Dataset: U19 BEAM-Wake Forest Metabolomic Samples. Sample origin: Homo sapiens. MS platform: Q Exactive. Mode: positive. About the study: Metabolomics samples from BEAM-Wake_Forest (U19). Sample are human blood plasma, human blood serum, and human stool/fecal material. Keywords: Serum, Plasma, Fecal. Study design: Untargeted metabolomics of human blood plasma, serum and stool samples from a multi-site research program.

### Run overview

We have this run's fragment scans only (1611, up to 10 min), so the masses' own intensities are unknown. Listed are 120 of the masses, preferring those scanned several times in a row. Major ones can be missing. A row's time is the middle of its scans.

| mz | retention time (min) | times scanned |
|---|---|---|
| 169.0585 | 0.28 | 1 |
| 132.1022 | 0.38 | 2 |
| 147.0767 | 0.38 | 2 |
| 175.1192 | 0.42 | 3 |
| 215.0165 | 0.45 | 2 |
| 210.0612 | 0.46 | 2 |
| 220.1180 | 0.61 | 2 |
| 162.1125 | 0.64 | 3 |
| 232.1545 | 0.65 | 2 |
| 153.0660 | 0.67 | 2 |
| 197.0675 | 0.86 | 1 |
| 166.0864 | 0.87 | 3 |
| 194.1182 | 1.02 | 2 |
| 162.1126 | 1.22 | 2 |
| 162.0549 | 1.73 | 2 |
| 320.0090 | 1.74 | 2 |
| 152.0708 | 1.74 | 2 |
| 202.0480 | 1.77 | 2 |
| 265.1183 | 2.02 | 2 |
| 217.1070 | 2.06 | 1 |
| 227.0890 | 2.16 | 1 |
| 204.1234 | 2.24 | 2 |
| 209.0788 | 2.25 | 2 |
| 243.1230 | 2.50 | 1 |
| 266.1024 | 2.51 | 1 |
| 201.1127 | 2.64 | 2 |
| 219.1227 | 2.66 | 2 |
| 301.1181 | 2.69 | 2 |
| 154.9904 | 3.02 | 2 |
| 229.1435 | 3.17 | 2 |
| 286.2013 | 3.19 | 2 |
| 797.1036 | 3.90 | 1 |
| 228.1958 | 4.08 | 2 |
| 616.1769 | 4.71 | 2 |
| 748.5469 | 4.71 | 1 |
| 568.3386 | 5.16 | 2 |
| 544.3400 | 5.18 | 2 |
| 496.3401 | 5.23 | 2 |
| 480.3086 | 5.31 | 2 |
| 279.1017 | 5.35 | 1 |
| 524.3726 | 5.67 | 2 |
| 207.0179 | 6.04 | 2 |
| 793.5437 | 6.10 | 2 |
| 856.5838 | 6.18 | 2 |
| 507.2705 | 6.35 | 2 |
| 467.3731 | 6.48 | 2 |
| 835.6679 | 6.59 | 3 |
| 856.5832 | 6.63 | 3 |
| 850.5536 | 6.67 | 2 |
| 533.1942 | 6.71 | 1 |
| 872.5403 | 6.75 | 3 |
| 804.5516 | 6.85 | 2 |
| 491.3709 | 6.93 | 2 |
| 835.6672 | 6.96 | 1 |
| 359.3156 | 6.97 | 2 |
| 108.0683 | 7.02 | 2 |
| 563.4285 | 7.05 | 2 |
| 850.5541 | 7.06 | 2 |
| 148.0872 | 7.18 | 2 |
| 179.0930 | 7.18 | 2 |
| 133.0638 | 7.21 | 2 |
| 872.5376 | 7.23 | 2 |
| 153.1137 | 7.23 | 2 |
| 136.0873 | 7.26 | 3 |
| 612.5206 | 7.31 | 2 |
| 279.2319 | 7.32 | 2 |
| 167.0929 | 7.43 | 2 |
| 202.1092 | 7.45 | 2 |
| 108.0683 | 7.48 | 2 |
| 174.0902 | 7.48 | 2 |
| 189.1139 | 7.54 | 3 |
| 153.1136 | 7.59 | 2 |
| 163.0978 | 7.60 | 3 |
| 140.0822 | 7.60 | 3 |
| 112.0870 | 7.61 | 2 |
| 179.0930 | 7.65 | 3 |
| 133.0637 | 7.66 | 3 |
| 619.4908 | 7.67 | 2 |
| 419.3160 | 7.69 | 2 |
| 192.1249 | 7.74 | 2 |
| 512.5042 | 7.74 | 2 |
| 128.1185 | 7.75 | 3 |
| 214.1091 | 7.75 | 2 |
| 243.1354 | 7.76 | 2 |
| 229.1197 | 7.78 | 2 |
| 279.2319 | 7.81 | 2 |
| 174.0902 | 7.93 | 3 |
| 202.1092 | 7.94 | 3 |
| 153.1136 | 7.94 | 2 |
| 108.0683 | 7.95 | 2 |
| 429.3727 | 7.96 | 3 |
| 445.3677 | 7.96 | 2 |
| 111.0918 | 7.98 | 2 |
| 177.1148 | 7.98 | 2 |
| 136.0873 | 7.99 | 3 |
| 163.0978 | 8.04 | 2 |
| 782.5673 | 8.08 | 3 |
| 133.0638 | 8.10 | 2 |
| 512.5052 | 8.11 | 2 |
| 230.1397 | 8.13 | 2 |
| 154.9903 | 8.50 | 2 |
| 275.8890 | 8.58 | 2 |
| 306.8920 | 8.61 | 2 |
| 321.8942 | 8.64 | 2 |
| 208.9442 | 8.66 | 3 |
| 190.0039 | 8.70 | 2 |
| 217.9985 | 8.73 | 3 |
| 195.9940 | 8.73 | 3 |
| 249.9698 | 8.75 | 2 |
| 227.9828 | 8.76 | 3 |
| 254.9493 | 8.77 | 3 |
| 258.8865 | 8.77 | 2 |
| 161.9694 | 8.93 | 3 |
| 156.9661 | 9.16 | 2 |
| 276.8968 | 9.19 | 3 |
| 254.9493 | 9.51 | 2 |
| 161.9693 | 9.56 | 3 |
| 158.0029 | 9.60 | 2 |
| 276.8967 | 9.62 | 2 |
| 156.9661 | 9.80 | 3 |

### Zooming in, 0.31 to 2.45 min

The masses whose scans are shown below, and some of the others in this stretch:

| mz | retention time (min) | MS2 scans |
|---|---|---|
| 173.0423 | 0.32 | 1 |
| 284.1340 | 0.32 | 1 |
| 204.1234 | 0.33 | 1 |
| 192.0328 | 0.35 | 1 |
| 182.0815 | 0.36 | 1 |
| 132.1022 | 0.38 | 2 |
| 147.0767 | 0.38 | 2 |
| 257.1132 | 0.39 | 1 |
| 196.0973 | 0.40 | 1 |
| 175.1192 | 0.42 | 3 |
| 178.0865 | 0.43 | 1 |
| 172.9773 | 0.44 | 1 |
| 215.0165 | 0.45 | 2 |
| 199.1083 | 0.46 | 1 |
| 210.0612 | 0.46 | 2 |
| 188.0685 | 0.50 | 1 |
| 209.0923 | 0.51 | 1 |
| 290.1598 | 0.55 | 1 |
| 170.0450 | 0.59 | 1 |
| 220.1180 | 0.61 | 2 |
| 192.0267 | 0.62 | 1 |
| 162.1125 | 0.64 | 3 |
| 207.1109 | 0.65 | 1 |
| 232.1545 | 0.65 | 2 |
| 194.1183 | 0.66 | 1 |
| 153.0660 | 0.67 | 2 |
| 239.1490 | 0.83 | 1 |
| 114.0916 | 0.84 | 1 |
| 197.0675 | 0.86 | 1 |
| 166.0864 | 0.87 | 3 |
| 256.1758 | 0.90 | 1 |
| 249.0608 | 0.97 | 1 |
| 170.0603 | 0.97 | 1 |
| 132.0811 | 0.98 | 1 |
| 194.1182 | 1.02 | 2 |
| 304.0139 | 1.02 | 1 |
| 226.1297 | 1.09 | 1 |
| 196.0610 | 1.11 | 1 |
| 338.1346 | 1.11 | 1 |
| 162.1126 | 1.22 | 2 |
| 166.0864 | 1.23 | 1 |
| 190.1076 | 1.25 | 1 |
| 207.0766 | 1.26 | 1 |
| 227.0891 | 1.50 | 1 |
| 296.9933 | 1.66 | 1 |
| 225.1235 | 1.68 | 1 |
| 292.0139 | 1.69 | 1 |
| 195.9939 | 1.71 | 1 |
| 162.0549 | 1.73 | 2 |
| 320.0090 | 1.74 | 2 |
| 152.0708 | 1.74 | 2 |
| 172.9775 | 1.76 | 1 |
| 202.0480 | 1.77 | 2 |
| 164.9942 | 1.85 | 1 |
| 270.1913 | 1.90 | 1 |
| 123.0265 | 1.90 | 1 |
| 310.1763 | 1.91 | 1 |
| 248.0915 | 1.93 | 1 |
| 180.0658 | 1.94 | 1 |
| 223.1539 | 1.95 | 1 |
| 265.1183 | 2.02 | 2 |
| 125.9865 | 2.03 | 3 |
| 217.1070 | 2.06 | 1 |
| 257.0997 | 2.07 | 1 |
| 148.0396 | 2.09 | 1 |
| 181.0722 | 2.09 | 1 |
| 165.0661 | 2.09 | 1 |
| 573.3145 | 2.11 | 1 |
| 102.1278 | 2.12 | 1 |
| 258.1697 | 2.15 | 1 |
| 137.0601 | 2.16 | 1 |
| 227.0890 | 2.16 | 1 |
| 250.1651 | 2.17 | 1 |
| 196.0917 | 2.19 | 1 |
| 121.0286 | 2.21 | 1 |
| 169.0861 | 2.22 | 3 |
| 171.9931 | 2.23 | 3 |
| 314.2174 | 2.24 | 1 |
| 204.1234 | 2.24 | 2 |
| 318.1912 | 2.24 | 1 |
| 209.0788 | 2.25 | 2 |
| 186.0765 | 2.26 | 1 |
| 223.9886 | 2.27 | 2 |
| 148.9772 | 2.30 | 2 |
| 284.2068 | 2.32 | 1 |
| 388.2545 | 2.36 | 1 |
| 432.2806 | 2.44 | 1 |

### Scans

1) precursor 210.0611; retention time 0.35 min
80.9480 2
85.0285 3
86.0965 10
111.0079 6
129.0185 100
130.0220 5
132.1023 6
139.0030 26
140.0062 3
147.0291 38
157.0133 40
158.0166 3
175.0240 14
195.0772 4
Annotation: Citric acid, O=C(O)CC(O)(CC(=O)O)C(=O)O; C6H8O7, [M+NH4]+. No standard was run. Confidence 0.91. Class: Carboxylic acids and derivatives.
Possible structures for C6H8O7 [M+NH4]+ (probability):
- 0.91 Citric acid, O=C(O)CC(O)(CC(=O)O)C(=O)O
- 0.09 something else
Fragment ions:
- 111.0079 C5H3O3+
- 129.0185 C5H5O4+
- 147.0291 C5H7O5+ (CH5NO2 lost)
- 157.0133 C6H5O5+ (2 H2O + NH3 lost)
- 175.0240 C6H7O6+ (H2O + NH3 lost)

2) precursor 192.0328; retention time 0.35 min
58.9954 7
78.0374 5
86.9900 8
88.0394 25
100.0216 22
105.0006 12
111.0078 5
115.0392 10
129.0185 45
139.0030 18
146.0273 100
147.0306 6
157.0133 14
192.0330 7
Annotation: Likely formula C6H9NO4S ([M+H]+, ion C6H10NO4S+). Confidence 0.87. Class: Carboxylic acids and derivatives.
Possible structures for C6H9NO4S [M+H]+ (probability):
- 0.45 2-methyl-1,3-thiazolidine-2,4-dicarboxylic acid, CC1(C(=O)O)NC(C(=O)O)CS1
- 0.16 2-(carboxymethyl)-1,3-thiazolidine-4-carboxylic acid, O=C(O)CC1NC(C(=O)O)CS1
- 0.07 thiomorpholine-3,5-dicarboxylic acid, O=C(O)C1CSCC(C(=O)O)N1
- 0.32 something else
Fragment ions:
- 58.9954 C2H3S+ (C4H7NO4 lost)
- 78.0374 C2H8NS+ (C4H2O4 lost)
- 86.9900 C3H3OS+ (C3H7NO3 lost)
- 88.0394 C3H6NO2+ (C3H4O2S lost)
- 100.0216 C4H6NS+ (C2H4O4 lost)
- 105.0006 C3H5O2S+ (C3H5NO2 lost)
- 111.0078 C5H3O3+
- 115.0392 C5H7O3+ (CH3NOS lost)
- 129.0185 C5H5O4+ (CH5NS lost)
- 146.0273 C5H8NO2S+ (CH2O2 lost)
- 192.0330 precursor

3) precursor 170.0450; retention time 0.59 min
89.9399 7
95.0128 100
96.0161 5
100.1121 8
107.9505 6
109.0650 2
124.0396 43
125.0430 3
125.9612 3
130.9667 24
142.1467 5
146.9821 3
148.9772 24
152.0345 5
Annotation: Tentatively N-(2-furoyl)glycine, O=C(O)CNC(=O)c1ccco1 (C7H7NO4, [M+H]+). Confidence 0.64.
Possible structures for C7H7NO4 [M+H]+ (probability):
- 0.64 N-(2-furoyl)glycine, O=C(O)CNC(=O)c1ccco1
- 0.36 something else
Fragment ions:
- 95.0128 C5H3O2+ (C2H5NO2 lost)
- 124.0396 C6H6NO2+ (CH2O2 lost)
- 152.0345 C7H6NO3+ (H2O lost)

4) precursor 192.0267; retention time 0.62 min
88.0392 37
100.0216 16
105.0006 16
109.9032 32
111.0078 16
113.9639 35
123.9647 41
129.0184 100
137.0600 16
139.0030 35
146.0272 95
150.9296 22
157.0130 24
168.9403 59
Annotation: Appears at about the same time as scan 3, and together they fit one molecule, C7H7NO4, as [M+H]+ there and [M+Na]+ here. The ion is then C7H7NNaO4+.

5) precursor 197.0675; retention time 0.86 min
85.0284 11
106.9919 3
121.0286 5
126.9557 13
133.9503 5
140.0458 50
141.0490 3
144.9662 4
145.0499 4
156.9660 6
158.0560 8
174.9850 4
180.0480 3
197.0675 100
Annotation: Likely formula C7H8N4O3 ([M+H]+, ion C7H9N4O3+). Confidence 0.94. Class: Imidazopyrimidines.
Possible structures for C7H8N4O3 [M+H]+ (probability):
- 0.39 1,7-dimethyluric acid, Cn1c(=O)[nH]c2[nH]c(=O)n(C)c2c1=O
- 0.05 1,3-dimethyluric acid, Cn1c(=O)c2[nH]c(=O)[nH]c2n(C)c1=O
- 0.04 1,9-dimethyluric acid, Cn1c(=O)[nH]c2c([nH]c(=O)n2C)c1=O
- 0.52 something else
Fragment ions:
- 85.0284 C4H5O2+ (C3H4N4O lost)
- 140.0458 C5H6N3O2+ (C2H3NO lost)
- 158.0560 C5H8N3O3+ (C2HN lost)
- 197.0675 precursor

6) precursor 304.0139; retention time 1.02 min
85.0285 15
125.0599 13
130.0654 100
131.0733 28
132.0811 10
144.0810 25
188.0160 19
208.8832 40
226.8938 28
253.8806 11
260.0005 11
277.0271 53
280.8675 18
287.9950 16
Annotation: Small ions: 125.0599 C7H9O2+, 85.0285 C4H5O2+.

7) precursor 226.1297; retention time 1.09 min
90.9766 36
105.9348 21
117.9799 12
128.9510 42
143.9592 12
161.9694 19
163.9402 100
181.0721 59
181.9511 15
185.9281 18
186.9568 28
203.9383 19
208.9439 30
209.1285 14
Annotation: Mass differences fit C2H7N to 181.0721.

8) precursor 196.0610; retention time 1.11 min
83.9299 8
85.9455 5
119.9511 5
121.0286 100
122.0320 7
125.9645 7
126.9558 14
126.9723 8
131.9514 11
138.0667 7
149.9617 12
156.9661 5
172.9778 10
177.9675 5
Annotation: Ion formula C9H10NO4+; adduct and structure open. Confidence 0.98.
Fragment ions:
- 121.0286 C7H5O2+ (C2H5NO2 lost)

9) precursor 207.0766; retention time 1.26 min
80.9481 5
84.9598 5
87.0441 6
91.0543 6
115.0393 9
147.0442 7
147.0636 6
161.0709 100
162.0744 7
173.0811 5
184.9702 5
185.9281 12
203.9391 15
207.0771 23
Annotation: Likely formula C10H10N2O3 ([M+H]+, ion C10H11N2O3+). Confidence 0.92.
Fragment ions:
- 87.0441 C4H7O2+ (C6H4N2O lost)
- 91.0543 C7H7+ (C3H4N2O3 lost)
- 115.0393 C5H7O3+ (C5H4N2 lost)
- 147.0442 C9H7O2+ (CH4N2O lost)
- 161.0709 C9H9N2O+ (CH2O2 lost)
- 207.0771 precursor

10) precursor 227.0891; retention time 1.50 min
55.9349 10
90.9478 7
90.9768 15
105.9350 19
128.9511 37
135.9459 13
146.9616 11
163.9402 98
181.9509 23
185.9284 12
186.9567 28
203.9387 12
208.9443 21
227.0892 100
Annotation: Likely inorganic or metal-containing ion. Confidence 0.80.

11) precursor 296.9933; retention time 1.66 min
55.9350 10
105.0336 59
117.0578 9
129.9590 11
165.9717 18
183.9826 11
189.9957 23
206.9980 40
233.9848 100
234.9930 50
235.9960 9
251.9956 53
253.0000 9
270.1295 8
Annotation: Reads as iron adduct ion (FeC10H11NO6+). Confidence 0.64.

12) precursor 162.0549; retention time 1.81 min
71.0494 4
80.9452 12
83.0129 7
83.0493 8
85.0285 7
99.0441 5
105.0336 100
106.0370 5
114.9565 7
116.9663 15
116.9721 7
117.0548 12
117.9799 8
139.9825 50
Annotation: Ion formula C9H8NO2+; adduct and structure open. Confidence 0.93.
Possible structures (probability):
- 0.46 Hippuric acid, O=C(O)CNC(=O)c1ccccc1 as [M+H-H2O]+
- 0.06 2-phenyloxazol-5(4H)-one, O=C1CN=C(c2ccccc2)O1 as [M+H]+
- 0.48 something else
Fragment ions:
- 83.0129 C4H3O2+ (C5H5N lost)
- 85.0285 C4H5O2+ (C5H3N lost)
- 105.0336 C7H5O+ (C2H3NO lost)

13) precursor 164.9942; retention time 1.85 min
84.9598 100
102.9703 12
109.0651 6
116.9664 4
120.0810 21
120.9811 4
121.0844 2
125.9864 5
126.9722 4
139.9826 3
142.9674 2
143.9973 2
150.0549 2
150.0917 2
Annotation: No annotation.

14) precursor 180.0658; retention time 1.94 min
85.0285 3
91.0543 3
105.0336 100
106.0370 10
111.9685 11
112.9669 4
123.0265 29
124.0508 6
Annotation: Ion formula C9H10NO3+; adduct and structure open. Confidence 1.00. Class: Benzene and substituted derivatives.
Fragment ions:
- 105.0336 C7H5O+ (C2H5NO2 lost)

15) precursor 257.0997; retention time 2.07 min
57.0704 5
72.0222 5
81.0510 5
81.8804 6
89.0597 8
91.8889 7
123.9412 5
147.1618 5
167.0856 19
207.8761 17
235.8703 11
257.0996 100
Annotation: Ion formula C10H18NaO6+; adduct and structure open. Another ion of the same compound would help confirm this.

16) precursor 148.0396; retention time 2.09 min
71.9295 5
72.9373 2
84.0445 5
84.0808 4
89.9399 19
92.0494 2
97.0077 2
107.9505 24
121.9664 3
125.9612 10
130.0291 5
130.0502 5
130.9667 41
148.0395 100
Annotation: Ion formula probably C8H6NO2+. This spectrum alone may not be enough to confirm it.

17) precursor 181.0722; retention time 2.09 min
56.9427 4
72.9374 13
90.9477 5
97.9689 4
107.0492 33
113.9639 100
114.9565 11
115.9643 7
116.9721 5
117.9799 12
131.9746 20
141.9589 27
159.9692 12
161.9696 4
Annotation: Ion formula C7H9N4O2+; adduct and structure open. A better scan would help confirm this. Some main peaks are unassigned, so the spectrum may be mixed.

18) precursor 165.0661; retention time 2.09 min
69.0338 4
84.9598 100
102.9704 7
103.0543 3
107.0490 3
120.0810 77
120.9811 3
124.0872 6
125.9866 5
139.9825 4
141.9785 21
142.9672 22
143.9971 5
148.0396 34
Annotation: Mass differences fit NH3 to 148.0396.

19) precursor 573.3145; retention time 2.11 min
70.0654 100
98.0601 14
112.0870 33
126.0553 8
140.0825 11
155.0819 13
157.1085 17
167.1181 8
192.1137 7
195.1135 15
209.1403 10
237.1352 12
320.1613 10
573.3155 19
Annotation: [M+H]+ of C27H40N8O6; a weak lead is NC(N)=NCCCC(N)C(=O)N1CCCC1C(=O)N1CCCC1C(=O)NCC(=O)NC(Cc1ccccc1)C(=O)O or something close to it. Confidence 0.64. Class: Polypeptides.
Fragment ions:
- 70.0654 C4H8N+
- 98.0601 C5H8NO+
- 112.0870 C5H10N3+
- 126.0553 C6H8NO2+
- 140.0825 C6H10N3O+
- 155.0819 C7H11N2O2+
- 157.1085 C6H13N4O+
- 167.1181 C9H15N2O+
- 192.1137 C10H14N3O+
- 195.1135 C10H15N2O2+
- 209.1403 C10H17N4O+
- 237.1352 C11H17N4O2+
- 573.3155 precursor

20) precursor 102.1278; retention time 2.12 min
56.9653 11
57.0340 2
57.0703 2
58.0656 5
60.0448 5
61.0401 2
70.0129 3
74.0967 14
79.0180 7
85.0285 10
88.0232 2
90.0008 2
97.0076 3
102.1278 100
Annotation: Likely formula C6H15N ([M+H]+, ion C6H16N+).

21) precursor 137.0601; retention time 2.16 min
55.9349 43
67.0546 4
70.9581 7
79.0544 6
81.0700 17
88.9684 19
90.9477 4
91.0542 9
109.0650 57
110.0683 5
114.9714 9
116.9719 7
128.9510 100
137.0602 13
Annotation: Ion formula C8H9O2+; adduct and structure open. Some main peaks are unassigned, so the spectrum may be mixed.

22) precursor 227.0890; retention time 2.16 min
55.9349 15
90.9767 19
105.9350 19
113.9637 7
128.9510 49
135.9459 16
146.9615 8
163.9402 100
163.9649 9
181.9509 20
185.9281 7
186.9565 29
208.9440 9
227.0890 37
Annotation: Likely inorganic or metal-containing ion. Confidence 0.80.

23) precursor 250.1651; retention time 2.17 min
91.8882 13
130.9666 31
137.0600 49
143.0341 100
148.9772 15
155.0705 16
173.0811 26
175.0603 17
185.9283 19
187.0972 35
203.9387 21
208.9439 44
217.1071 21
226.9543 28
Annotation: Ion formula C11H24NO5+; adduct and structure open. A better scan would help confirm this. Some main peaks are unassigned, so the spectrum may be mixed.

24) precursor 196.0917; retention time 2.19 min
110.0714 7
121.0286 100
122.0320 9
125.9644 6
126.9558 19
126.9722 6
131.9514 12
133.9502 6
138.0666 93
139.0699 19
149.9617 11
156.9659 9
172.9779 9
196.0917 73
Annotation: Small ions: 110.0714 C5H8N3+.

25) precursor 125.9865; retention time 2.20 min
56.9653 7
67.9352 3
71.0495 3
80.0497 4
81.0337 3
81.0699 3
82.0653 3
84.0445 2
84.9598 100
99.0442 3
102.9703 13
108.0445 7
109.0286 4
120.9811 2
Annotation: Reads as calcium adduct ion (CaC3H4NO2+). Confidence 0.65.

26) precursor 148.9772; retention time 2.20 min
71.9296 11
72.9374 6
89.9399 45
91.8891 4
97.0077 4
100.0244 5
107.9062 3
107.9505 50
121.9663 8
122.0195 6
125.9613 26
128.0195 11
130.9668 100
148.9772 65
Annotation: Likely inorganic or metal-containing ion. Confidence 0.80.

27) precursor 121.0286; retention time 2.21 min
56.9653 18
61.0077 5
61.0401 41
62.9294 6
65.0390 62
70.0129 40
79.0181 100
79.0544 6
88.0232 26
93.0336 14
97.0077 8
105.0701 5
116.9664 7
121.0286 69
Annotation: Tentatively Salicylic acid, O=C(O)c1ccccc1O (C7H6O3, [M+H-H2O]+). Confidence 0.51.
Possible structures for C7H6O3 [M+H-H2O]+ (probability):
- 0.51 Salicylic acid, O=C(O)c1ccccc1O
- 0.49 something else
Fragment ions:
- 65.0390 C5H5+ (C2O2 lost)
- 79.0181 C5H3O+ (C2H2O lost)
- 93.0336 C6H5O+ (CO lost)
- 121.0286 precursor

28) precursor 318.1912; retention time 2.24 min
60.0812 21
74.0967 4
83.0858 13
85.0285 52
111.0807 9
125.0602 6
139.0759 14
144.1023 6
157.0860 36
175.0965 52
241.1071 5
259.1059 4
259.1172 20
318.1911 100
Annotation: Tentatively the lipid CAR 8:1;O2 (C15H27NO6, [M+H]+). Confidence 0.67.
Fragment ions:
- 60.0812 C3H10N+
- 74.0967 C4H12N+
- 83.0858 C6H11+
- 85.0285 C4H5O2+
- 111.0807 C7H11O+
- 125.0602 C7H9O2+ (C8H19NO4 lost)
- 139.0759 C8H11O2+ (C7H17NO4 lost)
- 144.1023 C7H14NO2+ (C8H14O4 lost)
- 157.0860 C8H13O3+ (C7H15NO3 lost)
- 175.0965 C8H15O4+ (C7H13NO2 lost)
- 241.1071 C12H17O5+
- 259.1172 C12H19O6+ (C3H9N lost)
- 318.1911 precursor

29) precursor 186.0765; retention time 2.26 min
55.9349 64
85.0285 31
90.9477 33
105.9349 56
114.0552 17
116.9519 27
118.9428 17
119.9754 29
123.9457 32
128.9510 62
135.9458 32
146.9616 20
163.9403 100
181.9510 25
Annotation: Likely inorganic or metal-containing ion. Confidence 0.80.

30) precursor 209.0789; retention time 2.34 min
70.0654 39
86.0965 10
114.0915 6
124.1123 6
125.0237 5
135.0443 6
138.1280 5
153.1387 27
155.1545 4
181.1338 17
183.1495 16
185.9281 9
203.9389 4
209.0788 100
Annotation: Small ions: 70.0654 C4H8N+. Often a marker: 70.0654 (proline immonium); isomers are possible.

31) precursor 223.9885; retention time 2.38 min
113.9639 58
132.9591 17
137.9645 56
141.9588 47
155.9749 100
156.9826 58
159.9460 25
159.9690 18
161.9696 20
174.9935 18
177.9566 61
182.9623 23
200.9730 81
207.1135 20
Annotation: Likely inorganic or metal-containing ion. Confidence 0.80.

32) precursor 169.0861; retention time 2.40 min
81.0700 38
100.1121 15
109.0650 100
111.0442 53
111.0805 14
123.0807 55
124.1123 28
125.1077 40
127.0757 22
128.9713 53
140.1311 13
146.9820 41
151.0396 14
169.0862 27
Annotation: Likely formula C9H12O3 ([M+H]+, ion C9H13O3+). Confidence 0.82.
Possible structures for C9H12O3 [M+H]+ (probability):
- 0.12 3,5-dimethyl-5-(2-oxopropyl)furan-2-one, CC(=O)CC1(C)C=C(C)C(=O)O1
- 0.08 3-methyl-2-(3-oxobutyl)-2H-furan-5-one, CC(=O)CCC1OC(=O)C=C1C
- 0.07 CC(=O)CCC1=C(C)COC1=O (in silico)
- 0.03 CC(=O)CC1OC(=O)C(C)=C1C (in silico)
- 0.70 something else
Fragment ions:
- 81.0700 C6H9+ (C3H4O3 lost)
- 109.0650 C7H9O+ (C2H4O2 lost)
- 111.0442 C6H7O2+ (C3H6O lost)
- 111.0805 C7H11O+ (C2H2O2 lost)
- 123.0807 C8H11O+ (CH2O2 lost)
- 127.0757 C7H11O2+ (C2H2O lost)
- 169.0862 precursor

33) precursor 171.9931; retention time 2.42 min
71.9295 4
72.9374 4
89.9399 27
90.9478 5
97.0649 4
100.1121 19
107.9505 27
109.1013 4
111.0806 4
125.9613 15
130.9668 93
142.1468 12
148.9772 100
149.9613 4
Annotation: Likely inorganic or metal-containing ion. Confidence 0.80.

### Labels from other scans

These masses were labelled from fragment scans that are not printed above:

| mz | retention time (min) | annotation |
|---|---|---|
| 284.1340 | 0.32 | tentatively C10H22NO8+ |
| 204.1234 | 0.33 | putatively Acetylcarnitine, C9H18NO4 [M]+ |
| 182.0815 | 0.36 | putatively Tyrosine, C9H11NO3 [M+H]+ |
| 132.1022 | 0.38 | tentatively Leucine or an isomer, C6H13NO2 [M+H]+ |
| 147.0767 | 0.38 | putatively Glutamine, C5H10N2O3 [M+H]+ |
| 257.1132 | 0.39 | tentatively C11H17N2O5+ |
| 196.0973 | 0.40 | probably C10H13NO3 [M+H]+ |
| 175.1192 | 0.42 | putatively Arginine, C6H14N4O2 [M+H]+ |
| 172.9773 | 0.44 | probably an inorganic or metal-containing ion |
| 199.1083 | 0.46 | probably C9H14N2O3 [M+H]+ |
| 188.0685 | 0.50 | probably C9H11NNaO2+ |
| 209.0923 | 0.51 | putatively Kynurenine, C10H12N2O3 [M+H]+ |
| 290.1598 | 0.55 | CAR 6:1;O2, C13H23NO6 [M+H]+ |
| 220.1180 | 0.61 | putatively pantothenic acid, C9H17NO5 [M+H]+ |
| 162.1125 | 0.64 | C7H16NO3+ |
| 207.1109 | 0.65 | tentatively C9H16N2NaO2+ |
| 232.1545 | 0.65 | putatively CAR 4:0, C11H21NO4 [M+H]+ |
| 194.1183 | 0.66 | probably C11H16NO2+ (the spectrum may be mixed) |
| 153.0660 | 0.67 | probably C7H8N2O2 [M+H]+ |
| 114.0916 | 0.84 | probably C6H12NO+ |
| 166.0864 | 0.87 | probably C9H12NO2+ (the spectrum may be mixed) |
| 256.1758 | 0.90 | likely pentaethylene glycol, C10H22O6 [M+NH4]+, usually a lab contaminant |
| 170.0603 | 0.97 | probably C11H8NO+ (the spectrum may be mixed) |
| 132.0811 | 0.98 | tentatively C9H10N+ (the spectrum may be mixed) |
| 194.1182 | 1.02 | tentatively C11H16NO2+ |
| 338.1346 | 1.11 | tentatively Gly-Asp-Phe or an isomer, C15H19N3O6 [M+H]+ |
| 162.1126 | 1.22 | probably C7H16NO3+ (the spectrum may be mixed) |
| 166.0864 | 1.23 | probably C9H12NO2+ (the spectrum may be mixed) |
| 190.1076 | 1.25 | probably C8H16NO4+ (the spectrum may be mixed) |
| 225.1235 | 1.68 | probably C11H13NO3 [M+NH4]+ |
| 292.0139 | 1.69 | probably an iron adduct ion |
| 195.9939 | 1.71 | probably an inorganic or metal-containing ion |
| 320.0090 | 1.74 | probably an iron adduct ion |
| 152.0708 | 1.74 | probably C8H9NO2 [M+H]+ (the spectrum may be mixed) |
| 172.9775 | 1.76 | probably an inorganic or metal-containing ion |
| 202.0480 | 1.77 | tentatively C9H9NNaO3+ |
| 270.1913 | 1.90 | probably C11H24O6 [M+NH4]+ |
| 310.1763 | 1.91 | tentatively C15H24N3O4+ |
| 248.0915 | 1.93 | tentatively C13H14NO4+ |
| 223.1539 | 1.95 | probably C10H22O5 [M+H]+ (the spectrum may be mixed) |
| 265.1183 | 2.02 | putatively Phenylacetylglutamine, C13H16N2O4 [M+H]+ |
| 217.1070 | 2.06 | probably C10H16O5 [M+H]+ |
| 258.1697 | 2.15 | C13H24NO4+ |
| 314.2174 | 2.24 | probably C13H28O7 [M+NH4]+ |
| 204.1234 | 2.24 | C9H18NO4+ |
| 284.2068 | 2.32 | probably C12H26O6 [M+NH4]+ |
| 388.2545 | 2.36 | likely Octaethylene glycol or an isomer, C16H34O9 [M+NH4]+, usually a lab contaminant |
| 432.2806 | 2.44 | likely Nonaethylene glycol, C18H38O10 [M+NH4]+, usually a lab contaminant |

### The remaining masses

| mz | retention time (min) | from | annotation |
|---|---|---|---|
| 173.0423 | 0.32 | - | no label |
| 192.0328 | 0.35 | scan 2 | probably C6H9NO4S [M+H]+ |
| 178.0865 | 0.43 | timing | probably [M+H-H2O]+ of the molecule that gives 196.0973 (C10H13NO3) |
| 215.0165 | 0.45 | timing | probably [M+Na]+ of the molecule that gives 210.0612 (Citric acid) |
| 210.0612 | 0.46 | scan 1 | Citric acid, C6H8O7 [M+NH4]+ |
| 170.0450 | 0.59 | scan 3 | tentatively N-(2-furoyl)glycine, C7H7NO4 [M+H]+ |
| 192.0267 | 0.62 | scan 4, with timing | probably [M+Na]+ of the molecule that gives 170.0450 (tentatively N-(2-furoyl)glycine) |
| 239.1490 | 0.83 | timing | probably [M+H]+ of the molecule that gives 256.1758 (likely pentaethylene glycol), usually a lab contaminant |
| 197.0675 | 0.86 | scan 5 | probably C7H8N4O3 [M+H]+ |
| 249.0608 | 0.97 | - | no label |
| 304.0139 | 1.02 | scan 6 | no label |
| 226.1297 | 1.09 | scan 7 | no label |
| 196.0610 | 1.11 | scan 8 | C9H10NO4+ |
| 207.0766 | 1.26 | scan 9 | probably C10H10N2O3 [M+H]+ |
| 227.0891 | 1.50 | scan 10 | probably an inorganic or metal-containing ion |
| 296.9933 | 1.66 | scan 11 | probably an iron adduct ion |
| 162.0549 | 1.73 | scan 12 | C9H8NO2+ |
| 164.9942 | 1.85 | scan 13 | no label |
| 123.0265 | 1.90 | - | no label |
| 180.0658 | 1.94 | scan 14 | C9H10NO3+ |
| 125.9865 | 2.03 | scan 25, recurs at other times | probably a calcium adduct ion (perhaps background, or a peak's tail) |
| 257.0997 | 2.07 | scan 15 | probably C10H18NaO6+ |
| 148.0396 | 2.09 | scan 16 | tentatively C8H6NO2+ |
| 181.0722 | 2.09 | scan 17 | probably C7H9N4O2+ (the spectrum may be mixed) |
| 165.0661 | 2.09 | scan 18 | no label |
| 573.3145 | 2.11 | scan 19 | tentatively NC(N)=NCCCC(N)C(=O)N1CCCC1C(=O)N1CCCC1C(=O)NCC(=O)NC(Cc1ccccc1)C(=O)O or an isomer, C27H40N8O6 [M+H]+ |
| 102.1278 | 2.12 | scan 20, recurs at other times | probably C6H15N [M+H]+ (perhaps background, or a peak's tail) |
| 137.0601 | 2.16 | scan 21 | probably C8H9O2+ (the spectrum may be mixed) |
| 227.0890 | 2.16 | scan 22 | probably an inorganic or metal-containing ion |
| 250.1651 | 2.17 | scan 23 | probably C11H24NO5+ (the spectrum may be mixed) |
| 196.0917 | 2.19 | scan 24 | no label |
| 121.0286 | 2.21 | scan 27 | tentatively Salicylic acid, C7H6O3 [M+H-H2O]+ |
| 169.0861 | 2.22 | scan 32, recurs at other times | probably C9H12O3 [M+H]+ (perhaps background, or a peak's tail) |
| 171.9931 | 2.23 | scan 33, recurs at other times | probably an inorganic or metal-containing ion (perhaps background, or a peak's tail) |
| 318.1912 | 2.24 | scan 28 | tentatively CAR 8:1;O2, C15H27NO6 [M+H]+ |
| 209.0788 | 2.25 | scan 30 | no label |
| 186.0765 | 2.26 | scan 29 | probably an inorganic or metal-containing ion |
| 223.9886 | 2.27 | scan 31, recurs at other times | probably an inorganic or metal-containing ion (perhaps background, or a peak's tail) |
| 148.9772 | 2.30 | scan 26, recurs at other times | probably an inorganic or metal-containing ion (perhaps background, or a peak's tail) |

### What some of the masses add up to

- At 0.40 min, 2 masses probably come from one molecule, C10H13NO3: 196.0973 [M+H]+ and 178.0865 [M+H-H2O]+.
- At 0.46 min, 2 masses probably come from one molecule, Citric acid (C6H8O7): 210.0612 [M+NH4]+ and 215.0165 [M+Na]+.
- At 0.59 min, 2 masses probably come from one molecule, tentatively N-(2-furoyl)glycine (C7H7NO4): 170.0450 [M+H]+ and 192.0267 [M+Na]+.
- At 0.90 min, 2 masses probably come from one molecule, likely pentaethylene glycol (C10H22O6), usually a lab contaminant: 256.1758 [M+NH4]+ and 239.1490 [M+H]+.